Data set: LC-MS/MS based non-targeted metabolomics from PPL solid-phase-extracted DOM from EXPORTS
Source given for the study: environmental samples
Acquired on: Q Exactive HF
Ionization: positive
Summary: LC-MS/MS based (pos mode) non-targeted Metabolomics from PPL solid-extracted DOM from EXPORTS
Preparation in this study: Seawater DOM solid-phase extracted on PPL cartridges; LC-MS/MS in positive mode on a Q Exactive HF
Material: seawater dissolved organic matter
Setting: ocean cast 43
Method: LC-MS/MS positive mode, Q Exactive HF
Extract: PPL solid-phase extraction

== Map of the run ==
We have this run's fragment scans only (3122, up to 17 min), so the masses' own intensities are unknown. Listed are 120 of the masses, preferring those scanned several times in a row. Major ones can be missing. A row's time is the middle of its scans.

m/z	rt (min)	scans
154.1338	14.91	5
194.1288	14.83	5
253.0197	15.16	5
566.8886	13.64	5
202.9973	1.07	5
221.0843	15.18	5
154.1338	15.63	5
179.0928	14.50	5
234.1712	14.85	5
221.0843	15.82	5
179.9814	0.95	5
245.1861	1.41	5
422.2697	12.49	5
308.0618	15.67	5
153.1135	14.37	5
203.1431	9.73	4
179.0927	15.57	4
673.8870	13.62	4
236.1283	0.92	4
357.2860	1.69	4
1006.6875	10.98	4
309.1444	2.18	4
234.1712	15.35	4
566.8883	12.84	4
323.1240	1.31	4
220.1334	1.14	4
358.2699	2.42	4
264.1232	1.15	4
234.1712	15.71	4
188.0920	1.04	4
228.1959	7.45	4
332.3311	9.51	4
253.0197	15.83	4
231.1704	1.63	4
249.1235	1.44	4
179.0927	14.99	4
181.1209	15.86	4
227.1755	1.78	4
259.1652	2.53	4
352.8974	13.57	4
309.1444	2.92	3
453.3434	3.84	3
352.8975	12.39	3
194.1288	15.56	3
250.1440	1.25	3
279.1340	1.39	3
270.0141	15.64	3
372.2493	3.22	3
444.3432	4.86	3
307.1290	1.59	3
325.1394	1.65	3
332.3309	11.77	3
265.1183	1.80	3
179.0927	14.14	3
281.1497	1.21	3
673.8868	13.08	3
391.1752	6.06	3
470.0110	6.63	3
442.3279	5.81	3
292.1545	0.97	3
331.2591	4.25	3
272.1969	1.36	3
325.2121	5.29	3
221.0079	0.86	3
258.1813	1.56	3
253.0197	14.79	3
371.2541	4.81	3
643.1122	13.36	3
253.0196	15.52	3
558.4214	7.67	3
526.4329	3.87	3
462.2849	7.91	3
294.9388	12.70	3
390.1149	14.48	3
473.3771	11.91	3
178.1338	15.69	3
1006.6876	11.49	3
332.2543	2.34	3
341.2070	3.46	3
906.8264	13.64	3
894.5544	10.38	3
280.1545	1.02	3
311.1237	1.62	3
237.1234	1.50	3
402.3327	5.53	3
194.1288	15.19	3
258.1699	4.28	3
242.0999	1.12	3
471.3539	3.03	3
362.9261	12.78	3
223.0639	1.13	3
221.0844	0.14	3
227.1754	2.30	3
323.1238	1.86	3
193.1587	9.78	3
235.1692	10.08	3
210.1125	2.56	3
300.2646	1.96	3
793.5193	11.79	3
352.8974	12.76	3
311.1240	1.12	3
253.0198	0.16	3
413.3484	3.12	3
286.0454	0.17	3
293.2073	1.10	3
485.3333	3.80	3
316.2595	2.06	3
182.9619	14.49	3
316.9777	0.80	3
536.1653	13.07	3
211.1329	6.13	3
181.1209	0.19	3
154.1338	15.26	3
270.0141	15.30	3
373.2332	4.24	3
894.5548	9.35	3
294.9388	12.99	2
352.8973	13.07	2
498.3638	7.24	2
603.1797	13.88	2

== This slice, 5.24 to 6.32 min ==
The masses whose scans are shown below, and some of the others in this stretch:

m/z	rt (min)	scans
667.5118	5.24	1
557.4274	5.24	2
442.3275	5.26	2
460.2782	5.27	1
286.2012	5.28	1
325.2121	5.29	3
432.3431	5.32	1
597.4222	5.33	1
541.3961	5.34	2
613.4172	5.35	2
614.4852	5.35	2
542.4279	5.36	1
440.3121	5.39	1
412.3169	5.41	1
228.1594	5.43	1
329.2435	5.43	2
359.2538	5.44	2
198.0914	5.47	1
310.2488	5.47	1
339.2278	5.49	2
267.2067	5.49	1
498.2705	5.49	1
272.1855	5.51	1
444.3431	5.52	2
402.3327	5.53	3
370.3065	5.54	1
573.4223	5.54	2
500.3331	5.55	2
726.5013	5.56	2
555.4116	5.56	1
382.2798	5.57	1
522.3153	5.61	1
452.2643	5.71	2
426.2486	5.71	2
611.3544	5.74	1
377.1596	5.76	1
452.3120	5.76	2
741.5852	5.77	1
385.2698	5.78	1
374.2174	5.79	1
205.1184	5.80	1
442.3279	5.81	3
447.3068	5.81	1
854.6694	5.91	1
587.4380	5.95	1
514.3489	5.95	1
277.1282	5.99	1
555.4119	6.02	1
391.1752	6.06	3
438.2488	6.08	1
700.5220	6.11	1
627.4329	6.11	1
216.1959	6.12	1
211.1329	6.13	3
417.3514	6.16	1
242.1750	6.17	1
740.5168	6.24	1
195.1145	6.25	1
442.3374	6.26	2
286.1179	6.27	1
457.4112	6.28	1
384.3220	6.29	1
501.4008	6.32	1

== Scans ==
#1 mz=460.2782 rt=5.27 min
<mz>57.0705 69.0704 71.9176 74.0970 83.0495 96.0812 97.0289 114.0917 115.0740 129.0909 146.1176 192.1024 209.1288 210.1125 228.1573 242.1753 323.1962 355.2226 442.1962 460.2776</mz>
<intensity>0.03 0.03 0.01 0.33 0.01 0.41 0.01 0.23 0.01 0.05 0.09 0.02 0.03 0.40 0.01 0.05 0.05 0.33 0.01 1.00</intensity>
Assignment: C23H39N3NaO5+; most likely C23H39N3O5 as [M+Na]+. No structure assigned. Another ion of the same compound would help confirm this. Confidence 0.79.
Assigned peaks:
  m/z 460.2776 precursor
  m/z 355.2226 C16H32N2NaO5+
  m/z 323.1962 C15H28N2NaO4+
  m/z 242.1753 C13H24NO3+
  m/z 210.1125 C11H16NO3+
  m/z 209.1288 C11H17N2O2+
  m/z 146.1176 C7H16NO2+
  m/z 129.0909 C7H13O2+
  m/z 114.0917 C6H12NO+
  m/z 96.0812 C6H10N+
  m/z 74.0970 C4H12N+
  m/z 69.0704 C5H9+
  m/z 57.0705 C4H9+

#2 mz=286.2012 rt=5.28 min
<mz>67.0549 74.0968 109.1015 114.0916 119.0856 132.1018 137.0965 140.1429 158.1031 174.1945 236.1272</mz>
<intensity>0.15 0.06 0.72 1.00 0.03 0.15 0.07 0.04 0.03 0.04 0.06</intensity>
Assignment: Composition C15H28NO4+; not identified further. Confidence 1.00.
Assigned peaks:
  m/z 137.0965 C9H13O+
  m/z 132.1018 C6H14NO2+
  m/z 114.0916 C6H12NO+
  m/z 109.1015 C8H13+
  m/z 74.0968 C4H12N+
  m/z 67.0549 C5H7+

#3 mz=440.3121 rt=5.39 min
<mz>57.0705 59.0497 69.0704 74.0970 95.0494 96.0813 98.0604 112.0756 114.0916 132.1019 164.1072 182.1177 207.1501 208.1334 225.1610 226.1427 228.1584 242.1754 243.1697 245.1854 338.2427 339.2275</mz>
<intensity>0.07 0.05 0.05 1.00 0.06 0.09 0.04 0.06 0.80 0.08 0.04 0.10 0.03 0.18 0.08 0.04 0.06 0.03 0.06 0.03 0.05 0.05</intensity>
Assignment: Ion formula probably C23H42N3O5+. Confidence 0.75.
Assigned peaks:
  m/z 225.1610 C12H21N2O2+
  m/z 208.1334 C12H18NO2+
  m/z 182.1177 C10H16NO2+
  m/z 164.1072 C10H14NO+
  m/z 132.1019 C6H14NO2+
  m/z 114.0916 C6H12NO+
  m/z 112.0756 C6H10NO+
  m/z 96.0813 C6H10N+
  m/z 95.0494 C6H7O+
  m/z 74.0970 C4H12N+
  m/z 69.0704 C5H9+
  m/z 59.0497 C3H7O+
  m/z 57.0705 C4H9+

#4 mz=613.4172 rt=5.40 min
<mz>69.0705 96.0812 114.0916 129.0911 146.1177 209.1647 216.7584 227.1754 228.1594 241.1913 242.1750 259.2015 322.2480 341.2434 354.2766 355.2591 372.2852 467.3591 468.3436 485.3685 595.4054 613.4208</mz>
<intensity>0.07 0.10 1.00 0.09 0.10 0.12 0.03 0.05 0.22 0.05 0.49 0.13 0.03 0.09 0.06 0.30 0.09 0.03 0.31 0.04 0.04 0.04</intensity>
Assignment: C31H57N4O8+; most likely C31H56N4O8 as [M+H]+. No structure assigned. Confidence 0.97. Class: Fatty Acyls.
Assigned peaks:
  m/z 613.4208 precursor
  m/z 468.3436 C25H46N3O5+
  m/z 354.2766 C19H36N3O3+
  m/z 259.2015 C13H27N2O3+
  m/z 241.1913 C13H25N2O2+
  m/z 228.1594 C12H22NO3+
  m/z 227.1754 C12H23N2O2+
  m/z 209.1647 C12H21N2O+
  m/z 146.1177 C7H16NO2+
  m/z 129.0911 C7H13O2+
  m/z 114.0916 C6H12NO+
  m/z 96.0812 C6H10N+
  m/z 69.0705 C5H9+

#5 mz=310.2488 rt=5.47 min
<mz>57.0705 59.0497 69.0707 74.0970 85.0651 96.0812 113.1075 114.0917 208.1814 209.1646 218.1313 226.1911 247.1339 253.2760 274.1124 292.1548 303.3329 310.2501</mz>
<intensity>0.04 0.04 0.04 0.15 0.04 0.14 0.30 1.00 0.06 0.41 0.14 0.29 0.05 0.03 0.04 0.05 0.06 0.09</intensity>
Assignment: C17H32N3O2+; most likely C17H31N3O2 as [M+H]+. No structure assigned. Confidence 0.97.
Assigned peaks:
  m/z 310.2501 precursor
  m/z 209.1646 C12H21N2O+
  m/z 208.1814 C12H22N3+
  m/z 114.0917 C6H12NO+
  m/z 113.1075 C6H13N2+
  m/z 96.0812 C6H10N+
  m/z 74.0970 C4H12N+

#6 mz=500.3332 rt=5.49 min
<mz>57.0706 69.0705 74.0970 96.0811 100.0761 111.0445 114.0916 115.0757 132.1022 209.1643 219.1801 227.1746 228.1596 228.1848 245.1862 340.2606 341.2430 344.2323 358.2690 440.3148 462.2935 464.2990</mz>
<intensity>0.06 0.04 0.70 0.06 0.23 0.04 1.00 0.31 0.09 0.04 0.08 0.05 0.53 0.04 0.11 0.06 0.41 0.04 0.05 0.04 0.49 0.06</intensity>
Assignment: C25H46N3O7+; most likely C25H45N3O7 as [M+H]+. No structure assigned. This scan alone may not settle the call. Confidence 0.92.
Assigned peaks:
  m/z 340.2606 C18H34N3O3+
  m/z 245.1862 C12H25N2O3+
  m/z 228.1596 C12H22NO3+
  m/z 132.1022 C6H14NO2+
  m/z 115.0757 C6H11O2+
  m/z 114.0916 C6H12NO+
  m/z 100.0761 C5H10NO+
  m/z 96.0811 C6H10N+
  m/z 74.0970 C4H12N+
  m/z 69.0705 C5H9+
  m/z 57.0706 C4H9+
Chance of each structure for C25H45N3O7 [M+H]+:
  COC(=O)CCCCC(=O)NCCCCCC(=O)NCCCCCC(=O)NCCCCCC(=O)O (in silico): 0.11
  none of these: 0.89

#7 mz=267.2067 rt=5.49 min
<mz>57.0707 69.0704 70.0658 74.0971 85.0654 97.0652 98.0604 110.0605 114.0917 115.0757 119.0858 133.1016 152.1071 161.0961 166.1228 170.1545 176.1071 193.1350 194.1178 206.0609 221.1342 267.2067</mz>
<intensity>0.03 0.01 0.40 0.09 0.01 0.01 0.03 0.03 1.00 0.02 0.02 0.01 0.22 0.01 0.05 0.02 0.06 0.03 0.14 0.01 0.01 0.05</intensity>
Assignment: C15H27N2O2+; most likely C15H26N2O2 as [M+H]+. No structure assigned. Confidence 0.92.
Assigned peaks:
  m/z 267.2067 precursor
  m/z 194.1178 C11H16NO2+
  m/z 166.1228 C10H16NO+
  m/z 152.1071 C9H14NO+
  m/z 114.0917 C6H12NO+
  m/z 74.0971 C4H12N+
  m/z 70.0658 C4H8N+

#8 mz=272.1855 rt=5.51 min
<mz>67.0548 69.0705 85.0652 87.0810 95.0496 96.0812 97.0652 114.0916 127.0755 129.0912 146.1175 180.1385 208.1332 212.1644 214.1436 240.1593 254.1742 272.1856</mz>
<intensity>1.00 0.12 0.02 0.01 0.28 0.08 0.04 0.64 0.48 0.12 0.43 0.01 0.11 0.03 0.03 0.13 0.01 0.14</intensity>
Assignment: Composition C14H26NO4+; not identified further. Confidence 1.00. Class: Fatty Acyls.
Assigned peaks:
  m/z 272.1856 precursor
  m/z 240.1593 C13H22NO3+
  m/z 208.1332 C12H18NO2+
  m/z 146.1175 C7H16NO2+
  m/z 129.0912 C7H13O2+
  m/z 127.0755 C7H11O2+
  m/z 114.0916 C6H12NO+
  m/z 97.0652 C6H9O+
  m/z 96.0812 C6H10N+
  m/z 95.0496 C6H7O+
  m/z 69.0705 C5H9+
  m/z 67.0548 C5H7+

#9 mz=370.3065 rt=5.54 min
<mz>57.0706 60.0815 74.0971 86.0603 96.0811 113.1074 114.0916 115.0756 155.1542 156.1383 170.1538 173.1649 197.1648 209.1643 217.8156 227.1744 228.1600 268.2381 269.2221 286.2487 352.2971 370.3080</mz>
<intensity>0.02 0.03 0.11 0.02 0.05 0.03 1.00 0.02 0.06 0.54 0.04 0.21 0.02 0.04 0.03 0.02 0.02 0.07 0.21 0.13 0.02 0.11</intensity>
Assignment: C20H40N3O3+; most likely C20H39N3O3 as [M+H]+. No structure assigned. Confidence 0.97.
Assigned peaks:
  m/z 370.3080 precursor
  m/z 173.1649 C9H21N2O+
  m/z 170.1538 C10H20NO+
  m/z 156.1383 C9H18NO+
  m/z 155.1542 C9H19N2+
  m/z 114.0916 C6H12NO+
  m/z 96.0811 C6H10N+
  m/z 74.0971 C4H12N+

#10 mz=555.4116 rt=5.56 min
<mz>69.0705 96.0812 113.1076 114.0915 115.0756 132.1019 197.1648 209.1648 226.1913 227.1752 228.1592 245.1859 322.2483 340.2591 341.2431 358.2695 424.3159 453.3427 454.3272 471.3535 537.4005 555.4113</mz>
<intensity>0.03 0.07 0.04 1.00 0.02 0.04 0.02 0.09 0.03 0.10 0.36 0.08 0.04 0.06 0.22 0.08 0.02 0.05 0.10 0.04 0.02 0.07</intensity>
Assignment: C29H55N4O6+; most likely C29H54N4O6 as [M+H]+. No structure assigned. Confidence 0.93.
Assigned peaks:
  m/z 555.4113 precursor
  m/z 245.1859 C12H25N2O3+
  m/z 227.1752 C12H23N2O2+
  m/z 209.1648 C12H21N2O+
  m/z 114.0915 C6H12NO+
  m/z 113.1076 C6H13N2+
  m/z 96.0812 C6H10N+
Chance of each structure for C29H54N4O6 [M+H]+:
  CCCCC(=O)NCCCCCC(=O)NCCCCCC(=O)NCCCCCC(=O)NCCCCCC(=O)O (in silico): 0.16
  none of these: 0.84

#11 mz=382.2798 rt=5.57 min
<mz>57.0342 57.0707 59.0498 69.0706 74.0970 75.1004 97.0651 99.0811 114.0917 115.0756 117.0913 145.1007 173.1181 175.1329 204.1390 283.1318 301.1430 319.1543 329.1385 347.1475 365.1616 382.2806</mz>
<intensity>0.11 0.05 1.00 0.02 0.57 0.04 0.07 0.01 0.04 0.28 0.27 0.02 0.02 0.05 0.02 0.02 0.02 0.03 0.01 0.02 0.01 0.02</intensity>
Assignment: Composition C18H40NO7+; not identified further. Confidence 0.97.
Assigned peaks:
  m/z 382.2806 precursor
  m/z 175.1329 C9H19O3+
  m/z 117.0913 C6H13O2+
  m/z 115.0756 C6H11O2+
  m/z 97.0651 C6H9O+
  m/z 59.0498 C3H7O+
  m/z 57.0707 C4H9+
  m/z 57.0342 C3H5O+

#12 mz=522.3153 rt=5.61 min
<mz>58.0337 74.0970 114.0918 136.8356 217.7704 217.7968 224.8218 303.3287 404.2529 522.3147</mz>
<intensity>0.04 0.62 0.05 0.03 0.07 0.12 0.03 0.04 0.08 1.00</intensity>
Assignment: Appears at about the same time as scan 6, and the two masses fit one molecule, C25H45N3O7, as [M+H]+ there and [M+Na]+ here. So this ion is probably C25H45N3NaO7+.
Assigned peaks:
  m/z 522.3147 precursor
  m/z 404.2529 C20H35N3NaO4+
  m/z 114.0918 C6H12NO+
  m/z 74.0970 C4H12N+

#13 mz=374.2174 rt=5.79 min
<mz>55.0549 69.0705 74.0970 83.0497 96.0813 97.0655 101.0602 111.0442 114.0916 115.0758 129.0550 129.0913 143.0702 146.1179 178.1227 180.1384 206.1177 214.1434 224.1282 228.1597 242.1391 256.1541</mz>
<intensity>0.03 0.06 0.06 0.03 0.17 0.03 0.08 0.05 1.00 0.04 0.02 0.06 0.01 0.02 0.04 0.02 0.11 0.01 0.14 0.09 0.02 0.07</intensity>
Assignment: C18H32NO7+; most likely C18H31NO7 as [M+H]+. No structure assigned. Confidence 0.99.
Assigned peaks:
  m/z 228.1597 C12H22NO3+
  m/z 224.1282 C12H18NO3+
  m/z 129.0913 C7H13O2+
  m/z 114.0916 C6H12NO+
  m/z 111.0442 C6H7O2+
  m/z 101.0602 C5H9O2+
  m/z 96.0813 C6H10N+
  m/z 74.0970 C4H12N+
  m/z 69.0705 C5H9+

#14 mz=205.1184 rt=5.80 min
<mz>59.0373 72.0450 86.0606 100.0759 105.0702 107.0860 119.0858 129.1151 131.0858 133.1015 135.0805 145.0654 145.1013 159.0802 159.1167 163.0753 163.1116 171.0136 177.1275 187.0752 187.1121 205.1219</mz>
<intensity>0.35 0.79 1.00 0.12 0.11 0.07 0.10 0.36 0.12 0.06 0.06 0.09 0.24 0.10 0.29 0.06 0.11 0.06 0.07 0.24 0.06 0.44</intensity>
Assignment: C8H17N2O4+; most likely C8H16N2O4 as [M+H]+. No structure assigned. Confidence 0.96.
Assigned peaks:
  m/z 100.0759 C5H10NO+
  m/z 86.0606 C4H8NO+
  m/z 72.0450 C3H6NO+
Chance of each structure for C8H16N2O4 [M+H]+:
  (8-amino-8-oxooctyl) nitrate, NC(=O)CCCCCCCO[N+](=O)[O-]: 0.37
  none of these: 0.63

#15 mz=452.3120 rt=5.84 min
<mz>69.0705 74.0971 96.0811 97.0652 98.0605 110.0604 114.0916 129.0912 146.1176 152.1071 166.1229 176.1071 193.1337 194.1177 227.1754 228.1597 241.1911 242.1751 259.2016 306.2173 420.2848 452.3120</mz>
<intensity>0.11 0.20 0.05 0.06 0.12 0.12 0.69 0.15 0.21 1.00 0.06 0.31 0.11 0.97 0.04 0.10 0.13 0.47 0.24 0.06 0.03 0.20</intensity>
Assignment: Composition C24H42N3O5+; not identified further. Confidence 0.99.
Assigned peaks:
  m/z 452.3120 precursor
  m/z 259.2016 C13H27N2O3+
  m/z 242.1751 C13H24NO3+
  m/z 241.1911 C13H25N2O2+
  m/z 228.1597 C12H22NO3+
  m/z 194.1177 C11H16NO2+
  m/z 193.1337 C11H17N2O+
  m/z 176.1071 C11H14NO+
  m/z 166.1229 C10H16NO+
  m/z 152.1071 C9H14NO+
  m/z 146.1176 C7H16NO2+
  m/z 129.0912 C7H13O2+
  m/z 114.0916 C6H12NO+
  m/z 110.0604 C6H8NO+
  m/z 98.0605 C5H8NO+
  m/z 97.0652 C6H9O+
  m/z 96.0811 C6H10N+
  m/z 74.0971 C4H12N+
  m/z 69.0705 C5H9+

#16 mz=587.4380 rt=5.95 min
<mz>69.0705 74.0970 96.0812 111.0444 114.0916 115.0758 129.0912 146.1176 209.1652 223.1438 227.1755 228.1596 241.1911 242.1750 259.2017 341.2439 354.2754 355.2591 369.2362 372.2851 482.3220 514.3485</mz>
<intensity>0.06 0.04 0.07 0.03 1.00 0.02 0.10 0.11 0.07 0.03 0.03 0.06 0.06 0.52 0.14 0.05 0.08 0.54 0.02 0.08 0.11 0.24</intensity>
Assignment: C30H59N4O7+; most likely C30H55N3O7 as [M+NH4]+. No structure assigned. Confidence 0.95.
Assigned peaks:
  m/z 354.2754 C19H36N3O3+
  m/z 341.2439 C18H33N2O4+
  m/z 259.2017 C13H27N2O3+
  m/z 242.1750 C13H24NO3+
  m/z 241.1911 C13H25N2O2+
  m/z 228.1596 C12H22NO3+
  m/z 209.1652 C12H21N2O+
  m/z 146.1176 C7H16NO2+
  m/z 129.0912 C7H13O2+
  m/z 114.0916 C6H12NO+
  m/z 96.0812 C6H10N+
  m/z 74.0970 C4H12N+
  m/z 69.0705 C5H9+

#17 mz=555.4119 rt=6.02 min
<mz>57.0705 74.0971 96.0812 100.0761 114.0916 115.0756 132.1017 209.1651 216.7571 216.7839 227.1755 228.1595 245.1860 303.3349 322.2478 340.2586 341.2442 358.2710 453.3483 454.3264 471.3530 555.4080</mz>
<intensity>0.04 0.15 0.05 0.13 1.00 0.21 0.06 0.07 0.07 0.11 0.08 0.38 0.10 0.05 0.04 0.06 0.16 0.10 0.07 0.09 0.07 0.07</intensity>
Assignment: C29H55N4O6+; most likely C29H54N4O6 as [M+H]+. No structure assigned. Confidence 0.90.
Assigned peaks:
  m/z 555.4080 precursor
  m/z 358.2710 C18H36N3O4+
  m/z 341.2442 C18H33N2O4+
  m/z 245.1860 C12H25N2O3+
  m/z 228.1595 C12H22NO3+
  m/z 227.1755 C12H23N2O2+
  m/z 209.1651 C12H21N2O+
  m/z 132.1017 C6H14NO2+
  m/z 115.0756 C6H11O2+
  m/z 114.0916 C6H12NO+
  m/z 100.0761 C5H10NO+
  m/z 96.0812 C6H10N+
  m/z 74.0971 C4H12N+
Chance of each structure for C29H54N4O6 [M+H]+:
  CCCCC(=O)NCCCCCC(=O)NCCCCCC(=O)NCCCCCC(=O)NCCCCCC(=O)O (in silico): 0.16
  none of these: 0.84

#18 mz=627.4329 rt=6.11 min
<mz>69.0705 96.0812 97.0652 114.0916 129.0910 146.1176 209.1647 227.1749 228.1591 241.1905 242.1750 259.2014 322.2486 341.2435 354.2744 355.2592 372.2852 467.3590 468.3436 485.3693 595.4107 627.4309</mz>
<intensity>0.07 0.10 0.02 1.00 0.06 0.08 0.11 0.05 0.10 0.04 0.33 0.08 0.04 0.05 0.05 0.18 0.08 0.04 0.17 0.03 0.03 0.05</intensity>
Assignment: C32H59N4O8+; most likely C32H58N4O8 as [M+H]+. No structure assigned. Confidence 0.95.
Assigned peaks:
  m/z 627.4309 precursor
  m/z 468.3436 C25H46N3O5+
  m/z 467.3590 C24H51O8+
  m/z 242.1750 C13H24NO3+
  m/z 209.1647 C12H21N2O+
  m/z 146.1176 C7H16NO2+
  m/z 129.0910 C7H13O2+
  m/z 114.0916 C6H12NO+
  m/z 96.0812 C6H10N+
  m/z 69.0705 C5H9+
Chance of each structure for C32H58N4O8 [M+H]+:
  COC(=O)CCCCCNC(=O)CCCCCNC(=O)CCCCCNC(=O)CCCCCNC(=O)CCCCC(=O)OC: 0.53
  none of these: 0.47

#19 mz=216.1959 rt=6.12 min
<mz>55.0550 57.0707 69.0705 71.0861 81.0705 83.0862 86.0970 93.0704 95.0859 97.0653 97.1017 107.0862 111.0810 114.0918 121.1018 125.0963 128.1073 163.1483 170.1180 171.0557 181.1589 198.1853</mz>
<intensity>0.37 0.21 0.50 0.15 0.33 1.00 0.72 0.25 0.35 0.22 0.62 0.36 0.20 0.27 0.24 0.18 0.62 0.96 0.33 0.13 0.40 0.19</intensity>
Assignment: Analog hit: 12-Hydroxy lauric acid | O=C(O)CCCCCCCCCCCO | [M+H]+ | delta -0.9840 | +HN -O. Ion C12H26NO2+, neutral C12H25NO2. Suggests O replaced by NH (such as acid to amide). The formula is firmer than the structure.
Assigned peaks:
  m/z 198.1853 C12H24NO+
  m/z 181.1589 C12H21O+
  m/z 163.1483 C12H19+
  m/z 128.1073 C7H14NO+
  m/z 121.1018 C9H13+
  m/z 114.0918 C6H12NO+
  m/z 111.0810 C7H11O+
  m/z 107.0862 C8H11+
  m/z 97.1017 C7H13+
  m/z 97.0653 C6H9O+
  m/z 95.0859 C7H11+
  m/z 93.0704 C7H9+
  m/z 83.0862 C6H11+
  m/z 81.0705 C6H9+
  m/z 71.0861 C5H11+
  m/z 69.0705 C5H9+
  m/z 57.0707 C4H9+
  m/z 55.0550 C4H7+

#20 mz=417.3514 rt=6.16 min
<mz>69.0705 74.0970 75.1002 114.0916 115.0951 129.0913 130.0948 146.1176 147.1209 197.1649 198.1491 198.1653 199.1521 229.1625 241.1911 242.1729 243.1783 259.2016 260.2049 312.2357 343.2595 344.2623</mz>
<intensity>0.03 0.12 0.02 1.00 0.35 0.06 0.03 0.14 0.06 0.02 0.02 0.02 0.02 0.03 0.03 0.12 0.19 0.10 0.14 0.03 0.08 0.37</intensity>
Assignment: By mass alone: 146.1176 C7H16NO2+, 129.0913 C7H13O2+, 114.0916 C6H12NO+, 74.0970 C4H12N+.

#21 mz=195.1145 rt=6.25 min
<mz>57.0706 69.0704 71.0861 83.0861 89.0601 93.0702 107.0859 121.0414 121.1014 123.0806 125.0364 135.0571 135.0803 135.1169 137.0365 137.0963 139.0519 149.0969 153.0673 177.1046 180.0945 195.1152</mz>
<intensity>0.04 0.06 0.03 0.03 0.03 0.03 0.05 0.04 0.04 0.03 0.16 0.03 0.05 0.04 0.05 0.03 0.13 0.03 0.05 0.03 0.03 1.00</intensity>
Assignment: C8H20O3P+; most likely C8H19O3P as [M+H]+. No structure assigned. Confidence 0.97. Class: Organic phosphonic acids and derivatives.
Assigned peaks:
  m/z 195.1152 precursor
  m/z 153.0673 C5H14O3P+
  m/z 139.0519 C4H12O3P+
  m/z 137.0365 C4H10O3P+
  m/z 125.0364 C3H10O3P+
  m/z 107.0859 C8H11+
  m/z 93.0702 C7H9+
  m/z 83.0861 C6H11+
  m/z 71.0861 C5H11+
  m/z 69.0704 C5H9+
  m/z 57.0706 C4H9+
Chance of each structure for C8H19O3P [M+H]+:
  Octylphosphonic acid, CCCCCCCCP(=O)(O)O: 0.27
  none of these: 0.73

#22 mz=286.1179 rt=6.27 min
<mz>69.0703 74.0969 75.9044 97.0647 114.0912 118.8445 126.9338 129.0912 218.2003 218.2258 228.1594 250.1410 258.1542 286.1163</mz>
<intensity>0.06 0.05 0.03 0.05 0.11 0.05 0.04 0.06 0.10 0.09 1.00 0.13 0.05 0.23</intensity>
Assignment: Precursor loses HCl to 250.1410. By mass alone: 129.0912 C7H13O2+, 74.0969 C4H12N+, 69.0703 C5H9+.

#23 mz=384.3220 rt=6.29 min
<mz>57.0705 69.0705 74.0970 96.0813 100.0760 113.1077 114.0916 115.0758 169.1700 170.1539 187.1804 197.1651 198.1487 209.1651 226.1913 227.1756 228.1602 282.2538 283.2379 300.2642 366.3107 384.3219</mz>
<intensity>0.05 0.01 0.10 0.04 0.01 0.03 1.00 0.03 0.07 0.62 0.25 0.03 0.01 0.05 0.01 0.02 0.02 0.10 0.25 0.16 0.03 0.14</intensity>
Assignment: C21H42N3O3+; most likely C21H41N3O3 as [M+H]+. No structure assigned. Confidence 0.99. Class: Fatty Acyls.
Assigned peaks:
  m/z 384.3219 precursor
  m/z 209.1651 C12H21N2O+
  m/z 187.1804 C10H23N2O+
  m/z 170.1539 C10H20NO+
  m/z 169.1700 C10H21N2+
  m/z 114.0916 C6H12NO+
  m/z 74.0970 C4H12N+
  m/z 57.0705 C4H9+

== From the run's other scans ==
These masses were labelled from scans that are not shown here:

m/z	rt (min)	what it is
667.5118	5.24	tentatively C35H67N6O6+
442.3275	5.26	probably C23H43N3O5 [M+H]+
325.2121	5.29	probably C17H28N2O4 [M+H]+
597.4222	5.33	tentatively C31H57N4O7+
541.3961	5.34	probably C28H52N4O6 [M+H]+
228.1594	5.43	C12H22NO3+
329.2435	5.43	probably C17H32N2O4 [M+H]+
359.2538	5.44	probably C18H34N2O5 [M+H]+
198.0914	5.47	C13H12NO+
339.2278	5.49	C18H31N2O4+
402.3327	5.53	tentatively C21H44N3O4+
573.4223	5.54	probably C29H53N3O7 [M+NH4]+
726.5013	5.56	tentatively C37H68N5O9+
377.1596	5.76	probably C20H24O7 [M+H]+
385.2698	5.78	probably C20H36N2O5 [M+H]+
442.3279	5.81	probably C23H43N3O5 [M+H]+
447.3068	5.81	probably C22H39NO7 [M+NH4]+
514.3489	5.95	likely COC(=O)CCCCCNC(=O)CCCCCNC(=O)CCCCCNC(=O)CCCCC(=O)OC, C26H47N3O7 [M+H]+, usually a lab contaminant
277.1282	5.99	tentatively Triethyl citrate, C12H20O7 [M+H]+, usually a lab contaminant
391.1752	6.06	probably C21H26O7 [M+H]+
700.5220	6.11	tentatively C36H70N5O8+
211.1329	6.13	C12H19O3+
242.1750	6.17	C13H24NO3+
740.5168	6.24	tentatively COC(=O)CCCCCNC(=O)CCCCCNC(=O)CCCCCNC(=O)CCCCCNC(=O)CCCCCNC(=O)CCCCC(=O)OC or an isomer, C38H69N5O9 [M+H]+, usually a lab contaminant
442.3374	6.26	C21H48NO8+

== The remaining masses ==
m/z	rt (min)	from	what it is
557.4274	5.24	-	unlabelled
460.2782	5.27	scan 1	probably C23H39N3O5 [M+Na]+
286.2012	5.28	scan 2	C15H28NO4+
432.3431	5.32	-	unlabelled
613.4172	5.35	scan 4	probably C31H56N4O8 [M+H]+
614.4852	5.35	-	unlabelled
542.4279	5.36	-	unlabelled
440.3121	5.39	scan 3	tentatively C23H42N3O5+
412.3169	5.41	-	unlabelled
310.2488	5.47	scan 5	probably C17H31N3O2 [M+H]+
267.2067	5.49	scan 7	probably C15H26N2O2 [M+H]+
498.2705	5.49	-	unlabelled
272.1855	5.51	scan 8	C14H26NO4+
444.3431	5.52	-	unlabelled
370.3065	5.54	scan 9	probably C20H39N3O3 [M+H]+
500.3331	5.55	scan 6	probably C25H45N3O7 [M+H]+
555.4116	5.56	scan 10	probably C29H54N4O6 [M+H]+
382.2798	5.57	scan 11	C18H40NO7+
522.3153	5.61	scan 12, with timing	probably [M+Na]+ of the molecule that gives 500.3331 (C25H45N3O7)
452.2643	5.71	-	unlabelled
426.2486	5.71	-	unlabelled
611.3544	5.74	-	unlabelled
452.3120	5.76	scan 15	C24H42N3O5+
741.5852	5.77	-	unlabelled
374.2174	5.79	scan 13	probably C18H31NO7 [M+H]+
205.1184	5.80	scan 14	probably C8H16N2O4 [M+H]+
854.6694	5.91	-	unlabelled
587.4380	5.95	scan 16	probably C30H55N3O7 [M+NH4]+
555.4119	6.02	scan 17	probably C29H54N4O6 [M+H]+
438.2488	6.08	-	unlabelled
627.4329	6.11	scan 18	probably C32H58N4O8 [M+H]+
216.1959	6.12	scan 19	probably C12H25NO2 [M+H]+
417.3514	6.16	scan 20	unlabelled
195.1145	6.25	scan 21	probably C8H19O3P [M+H]+
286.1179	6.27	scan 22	unlabelled
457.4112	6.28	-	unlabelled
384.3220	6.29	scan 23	probably C21H41N3O3 [M+H]+
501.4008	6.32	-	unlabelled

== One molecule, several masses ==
- At 5.55 min, 2 masses probably come from one molecule, C25H45N3O7: 500.3331 [M+H]+ and 522.3153 [M+Na]+.